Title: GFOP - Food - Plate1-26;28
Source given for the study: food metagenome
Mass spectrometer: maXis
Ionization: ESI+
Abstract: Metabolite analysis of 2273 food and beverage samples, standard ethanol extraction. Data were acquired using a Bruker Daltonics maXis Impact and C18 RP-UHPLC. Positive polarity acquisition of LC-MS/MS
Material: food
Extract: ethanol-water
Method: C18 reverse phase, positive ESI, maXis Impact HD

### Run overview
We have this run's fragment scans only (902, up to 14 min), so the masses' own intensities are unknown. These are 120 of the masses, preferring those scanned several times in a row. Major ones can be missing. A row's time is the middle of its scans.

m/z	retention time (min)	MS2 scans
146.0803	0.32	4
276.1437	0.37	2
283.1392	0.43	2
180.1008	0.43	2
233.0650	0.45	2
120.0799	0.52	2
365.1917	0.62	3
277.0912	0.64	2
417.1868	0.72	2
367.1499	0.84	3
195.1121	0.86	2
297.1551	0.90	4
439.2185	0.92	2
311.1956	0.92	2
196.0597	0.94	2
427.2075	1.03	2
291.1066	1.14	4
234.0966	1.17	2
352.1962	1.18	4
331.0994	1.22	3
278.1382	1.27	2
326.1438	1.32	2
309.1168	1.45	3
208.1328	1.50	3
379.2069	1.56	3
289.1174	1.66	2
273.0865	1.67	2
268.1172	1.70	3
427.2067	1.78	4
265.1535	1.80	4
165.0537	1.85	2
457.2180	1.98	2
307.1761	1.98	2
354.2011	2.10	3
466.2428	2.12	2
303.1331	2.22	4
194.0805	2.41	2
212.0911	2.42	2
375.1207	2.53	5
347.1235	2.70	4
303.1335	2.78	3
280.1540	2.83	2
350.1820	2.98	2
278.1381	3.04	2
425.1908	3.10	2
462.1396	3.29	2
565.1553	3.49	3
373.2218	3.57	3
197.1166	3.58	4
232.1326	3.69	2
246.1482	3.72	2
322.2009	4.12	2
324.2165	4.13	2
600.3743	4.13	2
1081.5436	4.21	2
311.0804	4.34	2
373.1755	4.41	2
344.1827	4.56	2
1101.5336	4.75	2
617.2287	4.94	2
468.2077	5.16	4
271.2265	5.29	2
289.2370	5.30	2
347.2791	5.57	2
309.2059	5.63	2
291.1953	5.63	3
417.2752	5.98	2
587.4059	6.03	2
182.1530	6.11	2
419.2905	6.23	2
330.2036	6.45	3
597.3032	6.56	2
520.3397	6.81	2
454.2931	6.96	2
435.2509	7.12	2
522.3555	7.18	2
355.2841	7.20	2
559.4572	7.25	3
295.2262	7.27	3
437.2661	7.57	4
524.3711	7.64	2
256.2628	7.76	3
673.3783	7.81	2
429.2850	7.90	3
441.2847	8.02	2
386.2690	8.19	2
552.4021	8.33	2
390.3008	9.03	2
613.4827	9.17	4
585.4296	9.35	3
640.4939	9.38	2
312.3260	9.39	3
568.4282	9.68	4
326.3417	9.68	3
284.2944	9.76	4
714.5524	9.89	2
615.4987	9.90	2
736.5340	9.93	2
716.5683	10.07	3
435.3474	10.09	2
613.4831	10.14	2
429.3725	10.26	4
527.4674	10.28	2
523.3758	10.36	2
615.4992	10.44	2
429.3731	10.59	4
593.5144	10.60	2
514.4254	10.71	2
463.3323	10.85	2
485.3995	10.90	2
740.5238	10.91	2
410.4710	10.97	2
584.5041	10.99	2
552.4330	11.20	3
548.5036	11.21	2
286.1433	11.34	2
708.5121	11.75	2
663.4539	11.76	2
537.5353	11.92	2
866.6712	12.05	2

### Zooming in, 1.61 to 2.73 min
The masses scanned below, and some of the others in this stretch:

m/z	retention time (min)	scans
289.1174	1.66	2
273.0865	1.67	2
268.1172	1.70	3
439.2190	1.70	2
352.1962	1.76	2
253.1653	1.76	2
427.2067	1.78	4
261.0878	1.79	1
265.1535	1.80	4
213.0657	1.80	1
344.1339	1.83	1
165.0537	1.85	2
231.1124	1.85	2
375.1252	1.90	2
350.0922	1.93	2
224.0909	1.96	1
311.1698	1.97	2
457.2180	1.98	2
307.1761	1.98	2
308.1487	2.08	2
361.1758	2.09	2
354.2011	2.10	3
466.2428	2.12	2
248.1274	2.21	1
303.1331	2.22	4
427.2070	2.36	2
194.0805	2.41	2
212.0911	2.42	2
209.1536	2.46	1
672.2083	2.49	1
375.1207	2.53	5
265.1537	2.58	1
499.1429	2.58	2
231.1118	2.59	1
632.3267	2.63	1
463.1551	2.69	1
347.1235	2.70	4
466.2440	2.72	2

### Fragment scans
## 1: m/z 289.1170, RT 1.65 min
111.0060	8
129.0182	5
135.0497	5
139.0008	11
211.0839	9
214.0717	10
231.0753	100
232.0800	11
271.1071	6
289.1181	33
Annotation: Tentative formulas, best first: C15H17N2O4+, score 0.57. The first would be C15H16N2O4 as [M+H]+. Under C15H17N2O4+: assigned product ions: 271.1071 C15H15N2O3+, 231.0753 C12H11N2O3+, 129.0182 C5H5O4+.

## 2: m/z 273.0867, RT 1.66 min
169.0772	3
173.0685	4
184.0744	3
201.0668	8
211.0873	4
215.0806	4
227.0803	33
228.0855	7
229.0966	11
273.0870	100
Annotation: Ion C14H13N2O4+, likely [M+H]+ of C14H12N2O4; structure open.
Fragment ions: 215.0806 C12H11N2O2+ (C2H2O2 lost) | 227.0803 C13H11N2O2+ (CH2O2 lost) | 229.0966 C13H13N2O2+ (CO2 lost) | 273.0870 C14H13N2O4+ (precursor)

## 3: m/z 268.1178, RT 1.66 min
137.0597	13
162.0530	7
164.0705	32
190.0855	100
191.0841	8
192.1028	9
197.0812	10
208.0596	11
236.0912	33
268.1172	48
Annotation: Ion formula probably C13H18NO5+.
Fragment ions: 137.0597 C8H9O2+ | 164.0705 C9H10NO2+ | 190.0855 C11H12NO2+ (C2H6O3 lost) | 208.0596 C10H10NO4+ (C3H8O lost) | 236.0912 C12H14NO4+ (CH4O lost) | 268.1172 C13H18NO5+ (precursor)

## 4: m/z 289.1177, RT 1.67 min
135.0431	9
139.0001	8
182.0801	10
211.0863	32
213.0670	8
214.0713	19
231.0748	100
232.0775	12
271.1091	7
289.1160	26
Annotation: Ion C15H17N2O4+, likely [M+H]+ of C15H16N2O4; structure open. A better scan would help confirm this.
Ranked candidates for C15H16N2O4 [M+H]+: OCC(O)C(O)C(O)c1nccc2c1[nH]c1ccccc12 (in silico) (0.14) | other (0.86)
Fragment ions: 135.0431 C8H7O2+ | 182.0801 C9H12NO3+ | 211.0863 C13H11N2O+ (C2H6O3 lost) | 231.0748 C12H11N2O3+ (C3H6O lost) | 289.1160 C15H17N2O4+ (precursor)

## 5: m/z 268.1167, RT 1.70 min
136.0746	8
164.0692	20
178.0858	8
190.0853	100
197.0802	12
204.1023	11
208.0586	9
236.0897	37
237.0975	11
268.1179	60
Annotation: Ion formula probably C13H18NO5+.
Fragment ions: 136.0746 C8H10NO+ | 164.0692 C9H10NO2+ | 178.0858 C10H12NO2+ (C3H6O3 lost) | 190.0853 C11H12NO2+ (C2H6O3 lost) | 197.0802 C10H13O4+ (C3H5NO lost) | 208.0586 C10H10NO4+ (C3H8O lost) | 236.0897 C12H14NO4+ (CH4O lost) | 237.0975 C12H15NO4+• | 268.1179 C13H18NO5+ (precursor)

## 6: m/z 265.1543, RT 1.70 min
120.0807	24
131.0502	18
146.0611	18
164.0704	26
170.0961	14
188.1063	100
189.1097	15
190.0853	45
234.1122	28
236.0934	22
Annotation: Likely 2-[4-(methylamino)butanoylamino]-3-phenylpropanoic acid, CNCCCC(=O)NC(Cc1ccccc1)C(=O)O (C14H20N2O3, [M+H]+). Likely class: Carboxylic acids and derivatives.
Ranked candidates for C14H20N2O3 [M+H]+: 2-[4-(methylamino)butanoylamino]-3-phenylpropanoic acid, CNCCCC(=O)NC(Cc1ccccc1)C(=O)O (0.72) | other (0.28)
Fragment ions: 120.0807 C8H10N+ phenylalanine immonium | 164.0704 C9H10NO2+ | 170.0961 C12H12N+ | 188.1063 C12H14NO+ (C2H7NO2 lost) | 190.0853 C11H12NO2+ (C3H9NO lost) | 234.1122 C13H16NO3+ (CH5N lost)

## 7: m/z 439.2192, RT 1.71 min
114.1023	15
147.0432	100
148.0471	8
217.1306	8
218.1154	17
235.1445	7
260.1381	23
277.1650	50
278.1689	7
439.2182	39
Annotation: Ion C20H31N4O7+, likely [M+H]+ of C20H30N4O7; structure open. Likely class: Cinnamic acids and derivatives.
Ranked candidates for C20H30N4O7 [M+H]+: N=C(NCCCCNC(=O)C=Cc1ccc(O)cc1)NC1OC(CO)C(O)C(O)C1O (in silico) (0.15) | other (0.85)
Fragment ions: 114.1023 C5H12N3+ | 147.0432 C9H7O2+ | 218.1154 C11H14N4O+• | 260.1381 C14H18N3O2+ | 277.1650 C14H21N4O2+ | 439.2182 C20H31N4O7+ (precursor)

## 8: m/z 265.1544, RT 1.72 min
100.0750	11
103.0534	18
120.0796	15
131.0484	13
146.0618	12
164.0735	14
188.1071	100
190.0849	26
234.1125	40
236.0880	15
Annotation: The ion is C14H21N2O3+. A better scan would help confirm this.

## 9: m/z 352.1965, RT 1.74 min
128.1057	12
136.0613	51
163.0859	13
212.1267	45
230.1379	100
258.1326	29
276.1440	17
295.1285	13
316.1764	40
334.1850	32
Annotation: Losses from the precursor: H2O to 334.1850. Low-mass fragments fit 136.0613 C5H6N5+. Commonly read as 136.0613 (protonated adenine), though other structures fit. Tentative formulas, best first: C16H26N5O4+, score 0.34.

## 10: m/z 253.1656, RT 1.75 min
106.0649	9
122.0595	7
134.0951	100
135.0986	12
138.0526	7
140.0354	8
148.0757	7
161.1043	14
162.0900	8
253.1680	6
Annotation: Low-mass fragments fit 134.0951 C9H12N+, 122.0595 C7H8NO+, 106.0649 C7H8N+. Tentative formulas, best first: C12H21N4O2+, score 0.16.

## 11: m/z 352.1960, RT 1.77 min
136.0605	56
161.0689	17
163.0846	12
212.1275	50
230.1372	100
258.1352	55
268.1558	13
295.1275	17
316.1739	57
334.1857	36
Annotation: Losses from the precursor: 2 H2O to 316.1739.

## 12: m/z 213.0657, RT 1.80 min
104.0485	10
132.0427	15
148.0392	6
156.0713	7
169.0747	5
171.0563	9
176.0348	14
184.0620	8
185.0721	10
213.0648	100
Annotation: Losses from the precursor: CO2 to 169.0747. Low-mass fragments fit 104.0485 C7H6N+.

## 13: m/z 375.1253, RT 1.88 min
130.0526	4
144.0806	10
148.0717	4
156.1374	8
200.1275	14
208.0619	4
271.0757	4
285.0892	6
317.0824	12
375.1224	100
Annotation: Low-mass fragments fit 156.1374 C9H18NO+, 144.0806 C10H10N+.

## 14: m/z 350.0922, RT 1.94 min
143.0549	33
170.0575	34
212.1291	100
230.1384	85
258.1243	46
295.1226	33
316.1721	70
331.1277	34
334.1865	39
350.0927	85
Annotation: Not annotated.

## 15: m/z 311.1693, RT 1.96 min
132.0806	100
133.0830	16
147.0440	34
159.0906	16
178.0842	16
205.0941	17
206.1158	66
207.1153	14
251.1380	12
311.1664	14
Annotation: Low-mass fragments fit 159.0906 C10H11N2+, 132.0806 C9H10N+. Commonly read as 159.0906 (tryptophan immonium), though other structures fit.

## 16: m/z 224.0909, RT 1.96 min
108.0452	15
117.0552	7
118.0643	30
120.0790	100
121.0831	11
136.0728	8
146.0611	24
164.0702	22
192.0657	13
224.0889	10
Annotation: Losses from the precursor: C2H4O2 to 164.0702. Low-mass fragments fit 118.0643 C8H8N+.

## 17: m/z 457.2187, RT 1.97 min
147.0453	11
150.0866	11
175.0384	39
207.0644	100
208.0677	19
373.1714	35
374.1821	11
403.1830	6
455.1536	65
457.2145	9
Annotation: Ion C21H33N2O9+, likely [M+H]+ of C21H32N2O9; structure open.
Ranked candidates for C21H32N2O9 [M+H]+: COc1cc(C=CC(=O)NCCCCNCC(=O)C(O)C(O)C(O)CO)cc(OC)c1O (in silico) (0.21) | other (0.79)
Fragment ions: 175.0384 C10H7O3+ | 207.0644 C11H11O4+ | 373.1714 C17H27NO8+• | 374.1821 C20H26N2O5+• | 403.1830 C21H27N2O6+ (3 H2O lost) | 457.2145 C21H33N2O9+ (precursor)

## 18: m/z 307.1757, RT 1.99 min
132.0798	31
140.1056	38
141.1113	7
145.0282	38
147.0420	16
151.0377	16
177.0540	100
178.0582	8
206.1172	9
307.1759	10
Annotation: Tentatively Feruloyl agmatine, COc1cc(C=CC(=O)NCCCCNC(=N)N)ccc1O (C15H22N4O3, [M+H]+). A better scan would help confirm this.
Ranked candidates for C15H22N4O3 [M+H]+: Feruloyl agmatine, COc1cc(C=CC(=O)NCCCCNC(=N)N)ccc1O (0.63) | other (0.37)
Fragment ions: 132.0798 C9H10N+ | 140.1056 C8H14NO+ | 145.0282 C9H5O2+ | 147.0420 C7H5N3O+• | 151.0377 C8H7O3+ | 177.0540 C10H9O3+ | 206.1172 C12H16NO2+ | 307.1759 C15H23N4O3+ (precursor)

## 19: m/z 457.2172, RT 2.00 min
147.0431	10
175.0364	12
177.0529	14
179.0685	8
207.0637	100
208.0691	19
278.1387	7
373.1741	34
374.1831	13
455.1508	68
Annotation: Ion C21H33N2O9+, likely [M+H]+ of C21H32N2O9; structure open.
Ranked candidates for C21H32N2O9 [M+H]+: COc1cc(C=CC(=O)NCCCCNCC(=O)C(O)C(O)C(O)CO)cc(OC)c1O (in silico) (0.21) | other (0.79)
Fragment ions: 147.0431 C9H7O2+ | 177.0529 C10H9O3+ | 179.0685 C10H11O3+ | 207.0637 C11H11O4+ | 373.1741 C20H25N2O5+ | 374.1831 C20H26N2O5+•

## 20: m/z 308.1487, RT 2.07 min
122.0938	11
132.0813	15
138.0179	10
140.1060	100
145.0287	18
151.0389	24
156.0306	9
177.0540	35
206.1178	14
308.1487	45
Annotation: Ion C16H22NO5+, likely [M+H]+ of C16H21NO5; structure open.
Fragment ions: 138.0179 C6H4NO3+ | 140.1060 C8H14NO+ | 151.0389 C8H7O3+ | 177.0540 C10H9O3+ | 308.1487 C16H22NO5+ (precursor)

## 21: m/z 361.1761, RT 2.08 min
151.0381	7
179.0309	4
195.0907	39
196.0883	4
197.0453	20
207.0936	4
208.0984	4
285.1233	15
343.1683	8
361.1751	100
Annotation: Ion formula probably C19H25N2O5+. Another ion of the same compound would help confirm this.
Fragment ions: 151.0381 C8H7O3+ | 195.0907 C13H11N2+ | 197.0453 C12H7NO2+• | 361.1751 C19H25N2O5+ (precursor)

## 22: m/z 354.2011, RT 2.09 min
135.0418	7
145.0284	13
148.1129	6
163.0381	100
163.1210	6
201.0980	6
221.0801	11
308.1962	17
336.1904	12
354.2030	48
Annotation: Tentative formulas, best first: C17H28N3O5+, score 0.40.

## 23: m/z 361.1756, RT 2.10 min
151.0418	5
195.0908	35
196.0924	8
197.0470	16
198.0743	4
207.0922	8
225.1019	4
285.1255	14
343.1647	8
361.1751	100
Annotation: Ion formula probably C19H25N2O5+. Another ion of the same compound would help confirm this.
Fragment ions: 195.0908 C13H11N2+ | 197.0470 C12H7NO2+• | 198.0743 C9H12NO4+ | 225.1019 C14H13N2O+ | 343.1647 C19H23N2O4+ (H2O lost) | 361.1751 C19H25N2O5+ (precursor)

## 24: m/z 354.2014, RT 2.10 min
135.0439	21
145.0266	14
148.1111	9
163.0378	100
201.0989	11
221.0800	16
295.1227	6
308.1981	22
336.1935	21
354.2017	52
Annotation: Tentative formulas, best first: C17H28N3O5+, score 0.79. The first would be C17H27N3O5 as [M+H]+. Under C17H28N3O5+: peaks explained: 221.0800 C12H13O4+, 163.0378 C9H7O3+, 148.1111 C10H14N+, 135.0439 C8H7O2+.

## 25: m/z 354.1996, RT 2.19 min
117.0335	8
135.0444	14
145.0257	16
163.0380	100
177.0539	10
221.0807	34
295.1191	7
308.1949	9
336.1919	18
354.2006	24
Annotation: Ion C15H29N3NaO5+, likely [M+Na]+ of C15H29N3O5; structure open. Another ion of the same compound would help confirm this.
Fragment ions: 117.0335 C8H5O+ | 163.0380 C9H7O3+ | 177.0539 C10H9O3+ | 354.2006 C15H29N3NaO5+ (precursor)

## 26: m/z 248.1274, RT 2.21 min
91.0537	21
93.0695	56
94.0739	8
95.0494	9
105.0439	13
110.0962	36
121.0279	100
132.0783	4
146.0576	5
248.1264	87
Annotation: Ion C14H18NO3+, likely [M+H]+ of C14H17NO3; structure open. Likely class: Benzene and substituted derivatives.
Ranked candidates for C14H17NO3 [M+H]+: [(1S,5R)-8-azabicyclo[3.2.1]octan-3-yl] 4-hydroxybenzoate, O=C(OC1CC2CCC(C1)N2)c1ccc(O)cc1 (in silico) (0.10) | O=C(OC1CC2CCC(C1)N2)c1cccc(O)c1 (in silico) (0.06) | O=C(OC1CC2CCC(C1)N2)c1ccccc1O (in silico) (0.03) | other (0.81)
Fragment ions: 91.0537 C7H7+ | 93.0695 C7H9+ | 95.0494 C6H7O+ | 110.0962 C7H12N+ | 121.0279 C7H5O2+ | 248.1264 C14H18NO3+ (precursor)

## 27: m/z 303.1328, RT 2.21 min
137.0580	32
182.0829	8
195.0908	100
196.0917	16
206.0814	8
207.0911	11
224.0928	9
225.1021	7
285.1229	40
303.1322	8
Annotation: Ion formula probably C16H19N2O4+.
Fragment ions: 137.0580 C8H9O2+ | 195.0908 C13H11N2+ | 207.0911 C14H11N2+ | 285.1229 C16H17N2O3+ (H2O lost) | 303.1322 C16H19N2O4+ (precursor)

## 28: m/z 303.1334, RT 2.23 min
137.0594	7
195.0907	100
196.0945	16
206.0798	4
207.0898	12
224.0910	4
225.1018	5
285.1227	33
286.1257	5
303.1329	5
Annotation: Tentatively Aspergillspin B, OCC(O)C(O)CC(O)c1nccc2c1[nH]c1ccccc12 (C16H18N2O4, [M+H]+).
Ranked candidates for C16H18N2O4 [M+H]+: Aspergillspin B, OCC(O)C(O)CC(O)c1nccc2c1[nH]c1ccccc12 (0.63) | other (0.37)
Fragment ions: 137.0594 C8H9O2+ | 195.0907 C13H11N2+ | 206.0798 C11H12NO3+ (C5H7NO lost) | 207.0898 C14H11N2+ | 225.1018 C14H13N2O+ (C2H6O3 lost) | 285.1227 C16H17N2O3+ (H2O lost) | 303.1329 C16H19N2O4+ (precursor)

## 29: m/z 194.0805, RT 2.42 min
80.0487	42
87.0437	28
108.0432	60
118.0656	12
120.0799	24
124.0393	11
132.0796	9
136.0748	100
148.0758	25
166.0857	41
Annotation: The ion is C10H12NO3+.
Fragment ions: 80.0487 C5H6N+ | 87.0437 C4H7O2+ | 108.0432 C6H6NO+ (C4H6O2 lost) | 120.0799 C8H10N+ (C2H2O3 lost) | 124.0393 C6H6NO2+ (C4H6O lost) | 132.0796 C9H10N+ (CH2O3 lost) | 136.0748 C8H10NO+ (C2H2O2 lost) | 148.0758 C9H10NO+ (CH2O2 lost) | 166.0857 C9H12NO2+ (CO lost)

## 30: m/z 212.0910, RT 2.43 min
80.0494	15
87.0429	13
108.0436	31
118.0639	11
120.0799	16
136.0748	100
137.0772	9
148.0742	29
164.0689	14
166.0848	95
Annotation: Ion C10H14NO4+, likely [M+H]+ of C10H13NO4; structure open.
Ranked candidates for C10H13NO4 [M+H]+: 4-[2-formyl-5-(hydroxymethyl)pyrrol-1-yl]butanoic acid, O=Cc1ccc(CO)n1CCCC(=O)O (0.33) | 2-[2-formyl-5-(hydroxymethyl)pyrrol-1-yl]butanoic acid, CCC(C(=O)O)n1c(C=O)ccc1CO (0.04) | other (0.63)
Fragment ions: 80.0494 C5H6N+ | 87.0429 C4H7O2+ | 108.0436 C6H6NO+ | 118.0639 C8H8N+ (C2H6O4 lost) | 120.0799 C8H10N+ (C2H4O4 lost) | 136.0748 C8H10NO+ (C2H4O3 lost) | 148.0742 C9H10NO+ (CH2O2 + H2O lost) | 164.0689 C9H10NO2+ (CH4O2 lost) | 166.0848 C9H12NO2+ (CH2O2 lost)

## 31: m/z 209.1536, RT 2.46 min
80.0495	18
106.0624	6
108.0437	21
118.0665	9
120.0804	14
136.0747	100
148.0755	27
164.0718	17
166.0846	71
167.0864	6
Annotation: Unknown.

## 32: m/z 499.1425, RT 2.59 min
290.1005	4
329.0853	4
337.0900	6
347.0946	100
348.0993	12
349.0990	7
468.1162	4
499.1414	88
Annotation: Ion C20H28NaO13+, likely [M+Na]+ of C20H28O13; structure open.
Fragment ions: 329.0853 C14H17O9+ | 337.0900 C16H17O8+ | 347.0946 C14H19O10+ | 499.1414 C20H28NaO13+ (precursor)

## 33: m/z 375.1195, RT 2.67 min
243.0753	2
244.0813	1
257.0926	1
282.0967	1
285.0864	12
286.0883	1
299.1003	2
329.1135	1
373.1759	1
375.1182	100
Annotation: Losses from the precursor: CH2O2 to 329.1135, C5H8O4 to 243.0753.

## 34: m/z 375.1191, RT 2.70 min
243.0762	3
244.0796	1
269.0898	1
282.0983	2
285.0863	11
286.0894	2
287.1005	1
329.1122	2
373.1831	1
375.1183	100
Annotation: Losses from the precursor: CH2O2 to 329.1122, C5H8O4 to 243.0762.

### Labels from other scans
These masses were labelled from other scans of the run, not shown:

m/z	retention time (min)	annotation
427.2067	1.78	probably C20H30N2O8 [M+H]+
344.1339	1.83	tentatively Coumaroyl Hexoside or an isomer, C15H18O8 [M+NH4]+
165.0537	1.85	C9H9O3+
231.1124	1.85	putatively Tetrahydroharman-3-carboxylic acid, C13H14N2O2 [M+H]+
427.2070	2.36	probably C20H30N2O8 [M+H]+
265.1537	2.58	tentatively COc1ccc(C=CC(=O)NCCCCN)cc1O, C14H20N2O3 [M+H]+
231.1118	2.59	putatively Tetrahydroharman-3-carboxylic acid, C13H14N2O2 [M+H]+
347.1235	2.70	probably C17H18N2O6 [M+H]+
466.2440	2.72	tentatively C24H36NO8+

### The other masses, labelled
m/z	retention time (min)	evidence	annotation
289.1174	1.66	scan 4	probably C15H16N2O4 [M+H]+
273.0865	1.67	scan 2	probably C14H12N2O4 [M+H]+
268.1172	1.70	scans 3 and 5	tentatively C13H18NO5+
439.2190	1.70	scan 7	probably C20H30N4O7 [M+H]+
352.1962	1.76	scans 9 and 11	unassigned
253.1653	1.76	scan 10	unassigned
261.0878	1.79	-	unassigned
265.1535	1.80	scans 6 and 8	likely 2-[4-(methylamino)butanoylamino]-3-phenylpropanoic acid, C14H20N2O3 [M+H]+
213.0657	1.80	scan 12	unassigned
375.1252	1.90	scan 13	unassigned
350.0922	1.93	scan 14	unassigned
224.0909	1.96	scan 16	unassigned
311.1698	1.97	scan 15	unassigned
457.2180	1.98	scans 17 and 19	probably C21H32N2O9 [M+H]+
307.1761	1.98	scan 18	tentatively Feruloyl agmatine, C15H22N4O3 [M+H]+
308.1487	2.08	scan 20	probably C16H21NO5 [M+H]+
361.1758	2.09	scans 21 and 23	tentatively C19H25N2O5+
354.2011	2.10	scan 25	probably C15H29N3O5 [M+Na]+
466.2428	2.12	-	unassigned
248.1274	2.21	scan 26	probably C14H17NO3 [M+H]+
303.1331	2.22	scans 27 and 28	tentatively Aspergillspin B, C16H18N2O4 [M+H]+
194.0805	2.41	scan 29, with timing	probably [M+H-H2O]+ of the molecule that gives 212.0911 (C10H13NO4)
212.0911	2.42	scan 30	probably C10H13NO4 [M+H]+
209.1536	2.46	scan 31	unassigned
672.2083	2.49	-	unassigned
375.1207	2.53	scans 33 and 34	unassigned
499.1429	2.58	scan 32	probably C20H28O13 [M+Na]+
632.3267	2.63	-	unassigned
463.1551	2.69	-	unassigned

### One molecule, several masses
- At 2.42 min, 2 masses probably come from one molecule, C10H13NO4: 212.0911 [M+H]+ and 194.0805 [M+H-H2O]+.